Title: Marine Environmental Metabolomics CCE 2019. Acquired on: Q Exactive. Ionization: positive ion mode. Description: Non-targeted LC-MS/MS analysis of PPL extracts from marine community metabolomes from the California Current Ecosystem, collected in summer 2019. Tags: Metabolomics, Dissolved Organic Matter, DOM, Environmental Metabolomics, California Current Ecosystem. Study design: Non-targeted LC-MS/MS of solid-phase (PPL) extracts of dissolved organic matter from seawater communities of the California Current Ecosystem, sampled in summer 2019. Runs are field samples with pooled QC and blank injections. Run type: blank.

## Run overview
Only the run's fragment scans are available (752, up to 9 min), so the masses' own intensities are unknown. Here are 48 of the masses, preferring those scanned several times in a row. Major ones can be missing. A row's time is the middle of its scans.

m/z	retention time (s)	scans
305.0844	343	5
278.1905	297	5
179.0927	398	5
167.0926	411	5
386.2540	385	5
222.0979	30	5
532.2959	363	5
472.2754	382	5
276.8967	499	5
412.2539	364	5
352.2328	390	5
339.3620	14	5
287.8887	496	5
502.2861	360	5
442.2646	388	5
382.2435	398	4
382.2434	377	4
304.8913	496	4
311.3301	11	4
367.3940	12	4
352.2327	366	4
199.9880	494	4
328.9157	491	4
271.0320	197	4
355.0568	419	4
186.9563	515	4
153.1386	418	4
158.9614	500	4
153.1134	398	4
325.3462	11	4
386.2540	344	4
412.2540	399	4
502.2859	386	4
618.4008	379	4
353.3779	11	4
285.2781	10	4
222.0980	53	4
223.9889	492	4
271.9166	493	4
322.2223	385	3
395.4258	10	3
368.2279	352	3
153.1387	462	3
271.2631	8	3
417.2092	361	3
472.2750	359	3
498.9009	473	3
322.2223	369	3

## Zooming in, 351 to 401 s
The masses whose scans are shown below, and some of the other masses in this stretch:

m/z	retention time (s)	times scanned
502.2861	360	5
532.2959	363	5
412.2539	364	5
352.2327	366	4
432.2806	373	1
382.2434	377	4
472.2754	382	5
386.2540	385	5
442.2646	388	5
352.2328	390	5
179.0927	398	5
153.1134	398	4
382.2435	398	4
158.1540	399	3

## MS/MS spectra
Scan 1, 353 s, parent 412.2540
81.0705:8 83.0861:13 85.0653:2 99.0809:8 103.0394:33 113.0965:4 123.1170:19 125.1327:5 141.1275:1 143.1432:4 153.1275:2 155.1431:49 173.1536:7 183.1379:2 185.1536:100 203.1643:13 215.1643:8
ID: Ion C18H38NO9+, likely [M+NH4]+ of C18H34O9; structure open. Estimated probability 0.96.
Assigned peaks: 81.0705 = C6H9+; 83.0861 = C6H11+; 99.0809 = C6H11O+; 103.0394 = C4H7O3+; 123.1170 = C9H15+; 125.1327 = C9H17+; 143.1432 = C9H19O+; 155.1431 = C10H19O+; 173.1536 = C10H21O2+; 185.1536 = C11H21O2+; 203.1643 = C11H23O3+; 215.1643 = C12H23O3+ loss of C6H15NO6

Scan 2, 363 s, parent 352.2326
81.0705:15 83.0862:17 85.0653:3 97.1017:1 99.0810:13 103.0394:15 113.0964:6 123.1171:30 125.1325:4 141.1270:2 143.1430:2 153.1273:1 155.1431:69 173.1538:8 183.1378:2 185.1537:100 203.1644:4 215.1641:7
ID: Ion C16H34NO7+, likely [M+NH4]+ of C16H30O7; structure open. Estimated probability 0.99. Class: Carboxylic acids and derivatives.
Assigned peaks: 81.0705 = C6H9+; 83.0862 = C6H11+; 99.0810 = C6H11O+; 103.0394 = C4H7O3+; 113.0964 = C7H13O+; 123.1171 = C9H15+; 155.1431 = C10H19O+ loss of C6H15NO6; 173.1538 = C10H21O2+ loss of C6H13NO5; 185.1537 = C11H21O2+ loss of C5H13NO5; 215.1641 = C12H23O3+ loss of C4H11NO4

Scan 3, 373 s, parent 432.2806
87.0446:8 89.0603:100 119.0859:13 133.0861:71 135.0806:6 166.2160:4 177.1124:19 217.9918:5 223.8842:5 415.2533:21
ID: [M+NH4]+ of C18H38O10: Nonaethylene glycol, OCCOCCOCCOCCOCCOCCOCCOCCOCCO, or an isomer much like it. Estimated probability 0.93.
Ranked candidates for C18H38O10 [M+NH4]+: Nonaethylene glycol, OCCOCCOCCOCCOCCOCCOCCOCCOCCO: 0.49; not listed: 0.51
Assigned peaks: 87.0446 = C4H7O2+; 89.0603 = C4H9O2+; 119.0859 = C9H11+; 133.0861 = C6H13O3+; 135.0806 = C9H11O+; 177.1124 = C8H17O4+

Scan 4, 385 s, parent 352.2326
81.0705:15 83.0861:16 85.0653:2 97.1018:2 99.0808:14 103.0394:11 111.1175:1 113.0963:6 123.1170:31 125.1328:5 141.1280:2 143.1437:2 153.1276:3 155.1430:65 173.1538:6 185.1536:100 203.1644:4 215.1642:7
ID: Ion C16H34NO7+, likely [M+NH4]+ of C16H30O7; structure open. Estimated probability 0.99.
Assigned peaks: 81.0705 = C6H9+; 83.0861 = C6H11+; 99.0808 = C6H11O+; 103.0394 = C4H7O3+; 113.0963 = C7H13O+; 123.1170 = C9H15+; 125.1328 = C9H17+; 155.1430 = C10H19O+ loss of C6H15NO6; 173.1538 = C10H21O2+ loss of C6H13NO5; 185.1536 = C11H21O2+ loss of C5H13NO5; 215.1642 = C12H23O3+ loss of C4H11NO4

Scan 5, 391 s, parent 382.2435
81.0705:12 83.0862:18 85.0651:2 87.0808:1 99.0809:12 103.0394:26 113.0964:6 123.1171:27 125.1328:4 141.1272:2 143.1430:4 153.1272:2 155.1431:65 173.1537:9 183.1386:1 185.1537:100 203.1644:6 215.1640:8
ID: Ion C17H36NO8+, likely [M+NH4]+ of C17H32O8; structure open. Estimated probability 0.96.
Assigned peaks: 81.0705 = C6H9+; 83.0862 = C6H11+; 99.0809 = C6H11O+; 103.0394 = C4H7O3+; 113.0964 = C7H13O+; 123.1171 = C9H15+; 155.1431 = C10H19O+; 173.1537 = C10H21O2+; 185.1537 = C11H21O2+ loss of C6H15NO6; 203.1644 = C11H23O3+ loss of C6H13NO5; 215.1640 = C12H23O3+ loss of C5H13NO5

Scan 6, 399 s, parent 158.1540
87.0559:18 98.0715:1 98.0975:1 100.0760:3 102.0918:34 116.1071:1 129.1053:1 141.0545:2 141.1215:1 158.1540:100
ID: Ion C9H20NO+, likely [M+H]+ of C9H19NO; structure open. Estimated probability 0.95.
Assigned peaks: 100.0760 = C5H10NO+ loss of C4H10; 102.0918 = C5H12NO+ loss of C4H8; 158.1540 = C9H20NO+ (precursor)

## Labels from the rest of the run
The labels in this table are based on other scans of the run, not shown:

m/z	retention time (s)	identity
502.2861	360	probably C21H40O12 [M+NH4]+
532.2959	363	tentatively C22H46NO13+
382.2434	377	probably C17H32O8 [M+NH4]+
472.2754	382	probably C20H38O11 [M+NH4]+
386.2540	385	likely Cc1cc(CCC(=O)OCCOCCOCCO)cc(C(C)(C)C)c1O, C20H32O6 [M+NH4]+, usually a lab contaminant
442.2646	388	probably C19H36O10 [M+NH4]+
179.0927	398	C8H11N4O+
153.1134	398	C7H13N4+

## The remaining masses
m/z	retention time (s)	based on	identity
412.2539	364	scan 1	probably C18H34O9 [M+NH4]+
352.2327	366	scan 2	probably C16H30O7 [M+NH4]+
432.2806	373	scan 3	Nonaethylene glycol or an isomer, C18H38O10 [M+NH4]+, usually a lab contaminant
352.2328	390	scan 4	probably C16H30O7 [M+NH4]+
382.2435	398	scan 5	probably C17H32O8 [M+NH4]+
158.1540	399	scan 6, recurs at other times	probably C9H19NO [M+H]+ (perhaps background, or a peak's tail)